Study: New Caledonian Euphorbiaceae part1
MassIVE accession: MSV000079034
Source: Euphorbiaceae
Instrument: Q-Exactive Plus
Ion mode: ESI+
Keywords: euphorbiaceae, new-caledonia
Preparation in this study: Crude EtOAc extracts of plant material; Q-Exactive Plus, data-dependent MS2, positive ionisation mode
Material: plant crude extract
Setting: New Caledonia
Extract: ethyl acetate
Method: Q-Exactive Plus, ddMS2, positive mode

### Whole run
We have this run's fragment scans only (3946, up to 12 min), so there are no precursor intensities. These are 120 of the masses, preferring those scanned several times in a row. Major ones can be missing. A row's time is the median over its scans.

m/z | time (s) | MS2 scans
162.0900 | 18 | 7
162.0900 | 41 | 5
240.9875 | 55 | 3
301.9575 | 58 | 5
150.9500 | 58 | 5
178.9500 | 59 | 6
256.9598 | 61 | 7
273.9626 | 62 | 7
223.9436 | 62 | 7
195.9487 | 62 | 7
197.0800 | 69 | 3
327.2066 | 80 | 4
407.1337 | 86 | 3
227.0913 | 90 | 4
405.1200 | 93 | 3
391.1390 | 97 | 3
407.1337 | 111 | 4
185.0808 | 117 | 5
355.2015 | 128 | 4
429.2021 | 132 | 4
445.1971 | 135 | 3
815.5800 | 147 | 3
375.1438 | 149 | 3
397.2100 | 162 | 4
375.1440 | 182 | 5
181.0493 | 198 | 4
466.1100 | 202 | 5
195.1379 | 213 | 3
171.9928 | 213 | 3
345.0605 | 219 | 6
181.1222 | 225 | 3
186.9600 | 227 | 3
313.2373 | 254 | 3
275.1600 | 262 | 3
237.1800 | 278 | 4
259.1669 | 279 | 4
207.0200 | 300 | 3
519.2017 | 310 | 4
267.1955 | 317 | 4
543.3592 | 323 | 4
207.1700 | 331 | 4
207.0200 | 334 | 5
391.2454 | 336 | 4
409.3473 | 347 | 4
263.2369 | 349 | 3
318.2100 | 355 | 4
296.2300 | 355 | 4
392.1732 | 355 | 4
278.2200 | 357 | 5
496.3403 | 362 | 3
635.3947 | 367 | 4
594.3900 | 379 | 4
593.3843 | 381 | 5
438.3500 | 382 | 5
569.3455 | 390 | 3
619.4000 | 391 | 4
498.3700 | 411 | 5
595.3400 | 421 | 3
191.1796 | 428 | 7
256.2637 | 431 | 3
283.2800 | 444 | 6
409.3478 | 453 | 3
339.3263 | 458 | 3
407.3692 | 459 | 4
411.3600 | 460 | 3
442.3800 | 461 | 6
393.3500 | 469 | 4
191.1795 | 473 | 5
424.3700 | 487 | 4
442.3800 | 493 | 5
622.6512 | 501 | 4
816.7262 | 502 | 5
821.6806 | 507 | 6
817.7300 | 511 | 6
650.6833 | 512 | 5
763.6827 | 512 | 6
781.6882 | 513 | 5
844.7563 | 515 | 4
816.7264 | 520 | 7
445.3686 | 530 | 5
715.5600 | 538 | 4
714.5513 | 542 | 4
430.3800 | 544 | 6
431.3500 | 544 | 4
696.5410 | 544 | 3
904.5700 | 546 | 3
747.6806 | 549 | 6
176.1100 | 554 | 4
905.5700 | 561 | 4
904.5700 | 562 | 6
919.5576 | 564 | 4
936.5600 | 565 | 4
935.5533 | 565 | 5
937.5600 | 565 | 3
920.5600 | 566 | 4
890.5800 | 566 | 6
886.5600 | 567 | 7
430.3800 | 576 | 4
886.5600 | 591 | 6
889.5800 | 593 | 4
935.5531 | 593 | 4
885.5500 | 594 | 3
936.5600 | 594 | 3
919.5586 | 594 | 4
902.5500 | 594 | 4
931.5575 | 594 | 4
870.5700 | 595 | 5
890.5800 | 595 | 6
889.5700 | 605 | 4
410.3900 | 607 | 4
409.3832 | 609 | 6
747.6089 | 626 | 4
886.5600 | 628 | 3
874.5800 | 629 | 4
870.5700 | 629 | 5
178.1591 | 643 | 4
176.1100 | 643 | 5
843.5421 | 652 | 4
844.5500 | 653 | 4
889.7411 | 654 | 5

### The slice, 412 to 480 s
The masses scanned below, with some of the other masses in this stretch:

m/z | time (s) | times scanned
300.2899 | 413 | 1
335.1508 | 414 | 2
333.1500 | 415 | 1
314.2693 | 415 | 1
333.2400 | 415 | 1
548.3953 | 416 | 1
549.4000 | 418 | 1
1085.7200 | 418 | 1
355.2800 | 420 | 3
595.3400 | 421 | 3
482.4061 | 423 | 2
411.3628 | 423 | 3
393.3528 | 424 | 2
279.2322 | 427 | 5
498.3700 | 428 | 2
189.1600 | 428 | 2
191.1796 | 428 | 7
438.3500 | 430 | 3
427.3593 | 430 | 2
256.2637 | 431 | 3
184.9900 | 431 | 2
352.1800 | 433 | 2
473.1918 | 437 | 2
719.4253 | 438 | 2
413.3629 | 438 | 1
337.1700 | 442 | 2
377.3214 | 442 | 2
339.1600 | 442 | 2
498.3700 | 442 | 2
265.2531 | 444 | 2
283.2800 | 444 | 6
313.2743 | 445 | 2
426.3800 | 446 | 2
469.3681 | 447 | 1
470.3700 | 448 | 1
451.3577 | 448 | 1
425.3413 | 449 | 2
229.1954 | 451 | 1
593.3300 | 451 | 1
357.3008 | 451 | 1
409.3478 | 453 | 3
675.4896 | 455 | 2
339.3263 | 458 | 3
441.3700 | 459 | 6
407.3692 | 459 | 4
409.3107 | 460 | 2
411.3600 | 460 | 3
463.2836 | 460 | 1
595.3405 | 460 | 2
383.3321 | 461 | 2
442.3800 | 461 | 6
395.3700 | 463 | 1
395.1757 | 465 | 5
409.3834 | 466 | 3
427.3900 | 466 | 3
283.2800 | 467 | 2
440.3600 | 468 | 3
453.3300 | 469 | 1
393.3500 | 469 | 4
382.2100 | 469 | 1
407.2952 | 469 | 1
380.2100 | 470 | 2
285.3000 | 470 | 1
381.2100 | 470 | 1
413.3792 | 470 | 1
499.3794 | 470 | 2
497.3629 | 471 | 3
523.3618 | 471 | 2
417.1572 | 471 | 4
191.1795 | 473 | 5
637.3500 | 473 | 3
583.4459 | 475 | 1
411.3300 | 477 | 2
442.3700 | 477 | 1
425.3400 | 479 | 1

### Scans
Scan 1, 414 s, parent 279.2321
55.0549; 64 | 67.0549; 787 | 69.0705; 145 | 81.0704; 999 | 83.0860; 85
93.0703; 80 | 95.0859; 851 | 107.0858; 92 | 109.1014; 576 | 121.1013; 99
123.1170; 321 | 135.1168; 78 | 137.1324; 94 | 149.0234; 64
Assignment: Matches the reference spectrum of FA 18:2;O: C18H32O3, ion [M+H-H2O]+.

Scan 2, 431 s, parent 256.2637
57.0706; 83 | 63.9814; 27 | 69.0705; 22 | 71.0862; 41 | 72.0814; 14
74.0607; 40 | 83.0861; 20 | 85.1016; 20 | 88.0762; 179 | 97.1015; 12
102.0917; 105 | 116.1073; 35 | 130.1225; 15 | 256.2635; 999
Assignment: Neutral formula C16H33NO ([M+H]+); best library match Palmitamide, SMILES C(CCCCCCCC)CCCCCCC(N)=O. Lipid shorthand: FA 16:0 amide. Chain, branch and double-bond positions are not determined. Belongs to Fatty Acyls.

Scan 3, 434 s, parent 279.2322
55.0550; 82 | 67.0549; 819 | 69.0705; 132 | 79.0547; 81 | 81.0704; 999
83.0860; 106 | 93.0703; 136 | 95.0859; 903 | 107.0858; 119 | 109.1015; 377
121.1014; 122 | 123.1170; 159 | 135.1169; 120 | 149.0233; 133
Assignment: Lipid FA 18:2;O (C18H32O3, [M+H-H2O]+), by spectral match. Class: fatty acid.

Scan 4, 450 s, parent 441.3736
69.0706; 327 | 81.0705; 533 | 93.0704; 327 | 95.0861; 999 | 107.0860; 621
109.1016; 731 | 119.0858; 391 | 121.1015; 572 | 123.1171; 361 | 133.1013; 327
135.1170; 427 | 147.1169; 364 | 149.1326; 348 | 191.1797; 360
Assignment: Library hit: Protopanaxatriol; C30H52O4; [M+H-2H2O]+; CC(C)=CCCC(C)(O)C1CCC2(C)C1C(O)CC1C3(C)CCC(O)C(C)(C)C3C(O)CC12C.

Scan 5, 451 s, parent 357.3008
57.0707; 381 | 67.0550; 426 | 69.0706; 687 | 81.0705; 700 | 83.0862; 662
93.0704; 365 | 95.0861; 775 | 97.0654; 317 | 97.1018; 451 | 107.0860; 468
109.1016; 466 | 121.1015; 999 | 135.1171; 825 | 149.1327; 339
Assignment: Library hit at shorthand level: MG 18:1 | C21H40O4 | [M+H]+.

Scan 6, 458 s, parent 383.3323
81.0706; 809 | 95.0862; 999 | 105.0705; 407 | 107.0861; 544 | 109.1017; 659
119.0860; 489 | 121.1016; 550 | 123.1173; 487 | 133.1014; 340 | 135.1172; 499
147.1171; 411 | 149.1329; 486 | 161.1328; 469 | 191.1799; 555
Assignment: Fragment formulas: 109.1017 C8H13+, 107.0861 C8H11+, 95.0862 C7H11+, 81.0706 C6H9+. Level 2: 24-oxocholesterol (LMST01010133) | C27H44O2 | [M+H-H2O]+ | CC(C)C(=O)CCC(C)C1CCC2C3CC=C4CC(O)CCC4(C)C3CCC12C. Compound class: Lipids and lipid-like molecules / Steroids and steroid derivatives.

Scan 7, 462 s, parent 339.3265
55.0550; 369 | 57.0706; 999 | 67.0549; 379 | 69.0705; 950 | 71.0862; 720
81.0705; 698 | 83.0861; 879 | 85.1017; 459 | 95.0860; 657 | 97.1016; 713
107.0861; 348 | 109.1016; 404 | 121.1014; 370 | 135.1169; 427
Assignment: Peaks explained: 97.1016 C7H13+, 83.0861 C6H11+, 81.0705 C6H9+, 71.0862 C5H11+, 69.0705 C5H9+, 57.0706 C4H9+. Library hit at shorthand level: FA 22:1 | C22H42O2 | [M+H]+.

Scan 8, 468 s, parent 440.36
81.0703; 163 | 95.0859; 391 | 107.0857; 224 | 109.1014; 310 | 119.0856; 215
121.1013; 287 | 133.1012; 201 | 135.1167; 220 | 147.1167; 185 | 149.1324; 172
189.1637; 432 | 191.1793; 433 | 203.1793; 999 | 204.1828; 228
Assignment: Ion formula probably C30H47O2+. The selected precursor is its M+1 isotope peak.

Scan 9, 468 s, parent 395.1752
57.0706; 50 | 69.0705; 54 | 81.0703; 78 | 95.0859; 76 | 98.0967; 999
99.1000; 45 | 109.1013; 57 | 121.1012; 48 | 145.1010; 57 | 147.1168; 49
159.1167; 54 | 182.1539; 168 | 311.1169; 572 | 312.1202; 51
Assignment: Low-mass fragments fit 145.1010 C11H13+, 109.1013 C8H13+, 98.0967 C6H12N+, 95.0859 C7H11+, 81.0703 C6H9+.

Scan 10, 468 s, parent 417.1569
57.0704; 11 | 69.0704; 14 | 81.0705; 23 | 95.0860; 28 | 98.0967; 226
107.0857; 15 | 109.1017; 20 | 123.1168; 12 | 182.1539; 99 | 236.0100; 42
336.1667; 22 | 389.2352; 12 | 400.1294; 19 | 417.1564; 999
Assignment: Low-mass fragments fit 109.1017 C8H13+, 107.0857 C8H11+, 98.0967 C6H12N+, 95.0860 C7H11+, 81.0705 C6H9+.

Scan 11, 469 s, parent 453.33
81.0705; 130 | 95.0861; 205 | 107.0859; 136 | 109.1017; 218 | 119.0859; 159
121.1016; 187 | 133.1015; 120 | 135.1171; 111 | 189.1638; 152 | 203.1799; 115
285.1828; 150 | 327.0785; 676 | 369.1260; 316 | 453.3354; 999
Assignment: Low-mass fragments fit 119.0859 C9H11+, 109.1017 C8H13+, 107.0859 C8H11+, 95.0861 C7H11+, 81.0705 C6H9+.

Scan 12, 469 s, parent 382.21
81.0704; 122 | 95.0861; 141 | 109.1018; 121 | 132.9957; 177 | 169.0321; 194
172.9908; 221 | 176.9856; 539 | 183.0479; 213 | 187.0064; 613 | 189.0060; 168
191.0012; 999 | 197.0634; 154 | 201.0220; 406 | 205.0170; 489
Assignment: Probably not a sample metabolite as such: calcium adduct ion, CaC13H34N4O6+.

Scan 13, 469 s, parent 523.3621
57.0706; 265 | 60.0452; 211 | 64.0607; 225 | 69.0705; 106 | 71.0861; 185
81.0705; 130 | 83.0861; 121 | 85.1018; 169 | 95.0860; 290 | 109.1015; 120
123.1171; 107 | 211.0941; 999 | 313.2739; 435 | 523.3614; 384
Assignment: Low-mass fragments fit 95.0860 C7H11+, 85.1018 C6H13+, 83.0861 C6H11+, 81.0705 C6H9+, 71.0861 C5H11+.

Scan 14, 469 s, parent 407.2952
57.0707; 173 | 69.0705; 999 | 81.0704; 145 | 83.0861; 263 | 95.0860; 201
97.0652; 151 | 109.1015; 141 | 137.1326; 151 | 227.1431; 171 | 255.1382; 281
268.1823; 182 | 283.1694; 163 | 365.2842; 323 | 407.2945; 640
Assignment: Low-mass fragments fit 137.1326 C10H17+, 97.0652 C6H9O+, 95.0860 C7H11+, 83.0861 C6H11+, 69.0705 C5H9+.

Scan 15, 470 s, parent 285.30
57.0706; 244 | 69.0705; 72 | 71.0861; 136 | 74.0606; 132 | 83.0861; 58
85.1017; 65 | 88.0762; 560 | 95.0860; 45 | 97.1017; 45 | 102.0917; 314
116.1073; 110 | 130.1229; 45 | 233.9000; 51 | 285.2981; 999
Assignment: Low-mass fragments fit 85.1017 C6H13+, 83.0861 C6H11+, 74.0606 C3H8NO+, 71.0861 C5H11+, 69.0705 C5H9+.

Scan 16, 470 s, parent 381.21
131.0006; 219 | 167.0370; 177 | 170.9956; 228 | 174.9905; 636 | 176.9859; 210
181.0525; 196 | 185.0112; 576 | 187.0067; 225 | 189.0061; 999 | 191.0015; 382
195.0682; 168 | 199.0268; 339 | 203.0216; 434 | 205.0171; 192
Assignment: Probably not a sample metabolite as such: calcium adduct ion, CaC15H37N2O4S+.

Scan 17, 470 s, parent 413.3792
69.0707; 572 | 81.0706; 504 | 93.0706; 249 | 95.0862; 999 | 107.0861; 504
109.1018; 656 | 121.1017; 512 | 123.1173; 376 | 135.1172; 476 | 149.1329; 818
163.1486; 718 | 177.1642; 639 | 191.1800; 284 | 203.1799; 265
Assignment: Low-mass fragments fit 163.1486 C12H19+, 149.1329 C11H17+, 109.1018 C8H13+, 107.0861 C8H11+, 95.0862 C7H11+.

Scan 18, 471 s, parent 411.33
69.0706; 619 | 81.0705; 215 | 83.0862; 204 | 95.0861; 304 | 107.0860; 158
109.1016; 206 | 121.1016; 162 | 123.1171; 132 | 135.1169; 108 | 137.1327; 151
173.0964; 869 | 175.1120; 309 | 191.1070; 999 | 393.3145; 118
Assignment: Low-mass fragments fit 109.1016 C8H13+, 107.0860 C8H11+, 95.0861 C7H11+, 83.0862 C6H11+, 81.0705 C6H9+.

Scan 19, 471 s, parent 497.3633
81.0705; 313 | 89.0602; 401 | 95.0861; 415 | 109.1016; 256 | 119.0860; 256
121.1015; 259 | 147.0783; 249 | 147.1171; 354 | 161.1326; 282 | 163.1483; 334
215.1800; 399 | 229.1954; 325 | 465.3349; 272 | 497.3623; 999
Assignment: Low-mass fragments fit 163.1483 C12H19+, 147.1171 C11H15+, 95.0861 C7H11+, 89.0602 C4H9O2+, 81.0705 C6H9+. Commonly read as 89.0602 (polyethylene glycol unit), though other structures fit.

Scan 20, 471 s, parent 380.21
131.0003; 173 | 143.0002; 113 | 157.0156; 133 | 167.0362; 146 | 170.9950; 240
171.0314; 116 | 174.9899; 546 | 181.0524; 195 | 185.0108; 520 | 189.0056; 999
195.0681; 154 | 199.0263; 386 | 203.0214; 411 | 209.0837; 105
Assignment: Reads as metal adduct ion.

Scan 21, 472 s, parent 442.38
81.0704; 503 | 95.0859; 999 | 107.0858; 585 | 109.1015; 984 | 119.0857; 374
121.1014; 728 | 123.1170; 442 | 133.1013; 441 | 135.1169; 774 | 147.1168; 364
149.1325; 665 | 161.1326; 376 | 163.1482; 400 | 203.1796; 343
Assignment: Low-mass fragments fit 149.1325 C11H17+, 135.1169 C10H15+, 109.1015 C8H13+, 107.0858 C8H11+, 95.0859 C7H11+.

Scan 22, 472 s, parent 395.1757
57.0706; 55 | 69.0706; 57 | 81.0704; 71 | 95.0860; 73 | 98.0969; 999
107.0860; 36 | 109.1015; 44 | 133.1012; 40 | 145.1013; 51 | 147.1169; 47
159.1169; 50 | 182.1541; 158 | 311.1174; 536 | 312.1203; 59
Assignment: Low-mass fragments fit 145.1013 C11H13+, 98.0969 C6H12N+, 95.0860 C7H11+, 81.0704 C6H9+, 69.0706 C5H9+.

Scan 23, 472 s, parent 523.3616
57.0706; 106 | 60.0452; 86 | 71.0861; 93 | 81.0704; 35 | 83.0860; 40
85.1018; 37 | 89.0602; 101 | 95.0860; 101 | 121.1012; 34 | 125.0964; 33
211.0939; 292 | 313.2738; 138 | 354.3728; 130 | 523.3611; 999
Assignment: Low-mass fragments fit 95.0860 C7H11+, 89.0602 C4H9O2+, 85.1018 C6H13+, 83.0860 C6H11+, 71.0861 C5H11+. Commonly read as 89.0602 (polyethylene glycol unit), though other structures fit.

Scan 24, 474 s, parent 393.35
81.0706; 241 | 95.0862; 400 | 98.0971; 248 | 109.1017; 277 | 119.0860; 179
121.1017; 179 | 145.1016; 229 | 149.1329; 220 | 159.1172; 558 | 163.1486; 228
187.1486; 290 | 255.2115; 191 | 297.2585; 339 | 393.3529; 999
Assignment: Low-mass fragments fit 159.1172 C12H15+, 145.1016 C11H13+, 109.1017 C8H13+, 98.0971 C6H12N+, 95.0862 C7H11+.

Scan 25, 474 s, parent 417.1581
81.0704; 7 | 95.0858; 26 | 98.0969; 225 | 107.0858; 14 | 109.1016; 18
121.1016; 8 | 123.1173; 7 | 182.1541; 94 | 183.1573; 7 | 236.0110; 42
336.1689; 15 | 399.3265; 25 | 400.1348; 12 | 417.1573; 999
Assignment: Low-mass fragments fit 109.1016 C8H13+, 107.0858 C8H11+, 98.0969 C6H12N+, 95.0858 C7H11+.

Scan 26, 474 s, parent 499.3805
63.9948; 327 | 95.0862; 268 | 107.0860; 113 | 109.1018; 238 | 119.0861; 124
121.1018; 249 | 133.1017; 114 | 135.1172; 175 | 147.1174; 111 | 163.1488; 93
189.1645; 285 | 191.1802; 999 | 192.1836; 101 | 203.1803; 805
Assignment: Assigned ions: 203.1803 C15H23+, 191.1802 C14H23+, 189.1645 C14H21+. [M+H]+ of C32H50O4. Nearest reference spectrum Ursolic acid 3-acetate, CC(=O)OC1CCC2(C)C(CCC3(C)C2CC=C2C4C(C)C(C)CCC4(C(=O)O)CCC23C)C1(C)C; the fit is partial, so an isomer is as likely. The isomer Oleanolic acid 3-acetate (CC(=O)OC1CCC2(C)C(CCC3(C)C2CC=C2C4CC(C)(C)CCC4(C(=O)O)CCC23C)C1(C)C) fits about as well. Class: Prenol lipids.

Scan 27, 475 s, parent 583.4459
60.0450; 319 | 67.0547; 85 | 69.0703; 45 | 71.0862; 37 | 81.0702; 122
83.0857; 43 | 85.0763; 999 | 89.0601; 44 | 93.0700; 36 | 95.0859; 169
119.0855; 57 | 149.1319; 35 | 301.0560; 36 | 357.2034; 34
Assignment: Low-mass fragments fit 95.0859 C7H11+, 85.0763 C4H9N2+, 81.0702 C6H9+, 67.0547 C5H7+, 60.0450 C2H6NO+.

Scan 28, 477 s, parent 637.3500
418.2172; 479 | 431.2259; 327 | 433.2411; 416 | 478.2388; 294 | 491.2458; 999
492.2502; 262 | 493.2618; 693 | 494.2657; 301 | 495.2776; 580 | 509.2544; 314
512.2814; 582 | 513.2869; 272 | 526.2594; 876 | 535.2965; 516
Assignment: Not annotated.

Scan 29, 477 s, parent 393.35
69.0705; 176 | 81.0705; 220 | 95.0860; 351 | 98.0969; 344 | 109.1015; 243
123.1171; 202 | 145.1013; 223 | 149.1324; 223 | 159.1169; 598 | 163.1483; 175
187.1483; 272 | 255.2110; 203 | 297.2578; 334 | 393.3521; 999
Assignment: Low-mass fragments fit 159.1169 C12H15+, 145.1013 C11H13+, 109.1015 C8H13+, 98.0969 C6H12N+, 95.0860 C7H11+.

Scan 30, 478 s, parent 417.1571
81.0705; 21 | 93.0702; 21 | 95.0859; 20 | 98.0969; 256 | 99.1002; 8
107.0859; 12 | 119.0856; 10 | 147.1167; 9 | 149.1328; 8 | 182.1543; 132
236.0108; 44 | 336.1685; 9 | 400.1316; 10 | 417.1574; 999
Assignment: Low-mass fragments fit 98.0969 C6H12N+, 95.0859 C7H11+, 93.0702 C7H9+, 81.0705 C6H9+.

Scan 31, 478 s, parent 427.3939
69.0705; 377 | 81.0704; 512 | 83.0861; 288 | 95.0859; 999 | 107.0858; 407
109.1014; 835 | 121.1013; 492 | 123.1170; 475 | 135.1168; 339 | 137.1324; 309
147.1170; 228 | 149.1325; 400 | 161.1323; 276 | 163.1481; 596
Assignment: Formula C30H50O, ion [M+H]+. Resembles lanosterol (C1(O)CCC2(C)C3=C(CCC2C1(C)C)C1(C)CCC(C(C)CCC=C(C)C)C1(C)CC3) but not peak for peak; possibly an isomer.

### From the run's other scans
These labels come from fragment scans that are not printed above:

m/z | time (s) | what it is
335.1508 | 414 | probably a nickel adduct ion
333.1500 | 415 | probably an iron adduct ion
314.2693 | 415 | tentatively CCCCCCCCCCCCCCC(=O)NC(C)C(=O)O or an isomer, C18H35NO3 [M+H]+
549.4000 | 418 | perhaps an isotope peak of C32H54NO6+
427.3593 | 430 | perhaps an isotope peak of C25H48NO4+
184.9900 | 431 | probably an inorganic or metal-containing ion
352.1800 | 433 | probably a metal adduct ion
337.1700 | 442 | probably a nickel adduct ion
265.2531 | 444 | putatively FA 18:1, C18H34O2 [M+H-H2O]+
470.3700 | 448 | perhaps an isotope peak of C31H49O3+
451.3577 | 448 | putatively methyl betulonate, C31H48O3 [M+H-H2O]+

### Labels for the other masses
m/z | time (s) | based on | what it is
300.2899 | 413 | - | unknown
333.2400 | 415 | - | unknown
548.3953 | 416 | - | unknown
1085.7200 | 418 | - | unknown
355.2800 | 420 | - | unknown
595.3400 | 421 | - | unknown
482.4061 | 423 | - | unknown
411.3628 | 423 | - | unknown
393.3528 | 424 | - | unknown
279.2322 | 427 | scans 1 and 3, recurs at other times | putatively FA 18:2;O, C18H32O3 [M+H-H2O]+ (perhaps background, or a peak's tail)
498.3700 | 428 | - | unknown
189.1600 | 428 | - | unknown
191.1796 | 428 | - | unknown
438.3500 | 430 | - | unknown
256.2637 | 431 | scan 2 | putatively Palmitamide or an isomer, C16H33NO [M+H]+, usually a lab contaminant
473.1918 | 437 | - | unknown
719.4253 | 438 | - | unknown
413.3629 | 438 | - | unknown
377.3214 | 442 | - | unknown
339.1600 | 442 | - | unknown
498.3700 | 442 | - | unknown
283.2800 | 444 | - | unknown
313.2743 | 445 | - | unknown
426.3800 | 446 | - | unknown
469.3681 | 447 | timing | probably [M+H]+ of the molecule that gives 451.3577 (putatively methyl betulonate)
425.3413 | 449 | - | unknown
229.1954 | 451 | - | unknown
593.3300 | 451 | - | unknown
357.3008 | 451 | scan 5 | putatively MG 18:1, C21H40O4 [M+H]+
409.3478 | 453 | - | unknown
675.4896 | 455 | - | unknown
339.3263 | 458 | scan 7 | putatively FA 22:1, C22H42O2 [M+H]+
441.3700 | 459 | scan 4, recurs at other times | putatively Protopanaxatriol, C30H52O4 [M+H-2H2O]+ (perhaps background, or a peak's tail)
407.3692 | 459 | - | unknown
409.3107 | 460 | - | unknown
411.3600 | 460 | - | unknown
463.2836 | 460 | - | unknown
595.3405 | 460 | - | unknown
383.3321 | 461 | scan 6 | putatively 24-oxocholesterol (LMST01010133), C27H44O2 [M+H-H2O]+
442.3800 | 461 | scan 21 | unknown
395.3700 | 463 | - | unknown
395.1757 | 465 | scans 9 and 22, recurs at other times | unknown (perhaps background, or a peak's tail)
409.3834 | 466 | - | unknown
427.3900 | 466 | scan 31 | tentatively lanosterol or an isomer, C30H50O [M+H]+
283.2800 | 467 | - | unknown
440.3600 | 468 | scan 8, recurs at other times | perhaps an isotope peak of C30H47O2+ (perhaps background, or a peak's tail)
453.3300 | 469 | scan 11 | unknown
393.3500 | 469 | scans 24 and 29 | unknown
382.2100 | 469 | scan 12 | probably a calcium adduct ion
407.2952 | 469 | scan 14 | unknown
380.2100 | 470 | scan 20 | probably a metal adduct ion
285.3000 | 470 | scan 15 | unknown
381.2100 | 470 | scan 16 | probably a calcium adduct ion
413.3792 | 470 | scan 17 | unknown
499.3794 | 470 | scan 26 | tentatively Ursolic acid 3-acetate or an isomer, C32H50O4 [M+H]+
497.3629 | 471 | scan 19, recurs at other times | unknown (perhaps background, or a peak's tail)
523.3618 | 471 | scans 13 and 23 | unknown
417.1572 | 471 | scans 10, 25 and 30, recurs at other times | unknown (perhaps background, or a peak's tail)
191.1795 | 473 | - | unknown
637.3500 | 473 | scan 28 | unknown
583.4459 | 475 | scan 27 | unknown
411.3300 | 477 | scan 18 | unknown
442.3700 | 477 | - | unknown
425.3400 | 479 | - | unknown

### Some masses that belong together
- At 448 s, 2 masses probably come from one molecule, putatively methyl betulonate (C31H48O3): 451.3577 [M+H-H2O]+ and 469.3681 [M+H]+.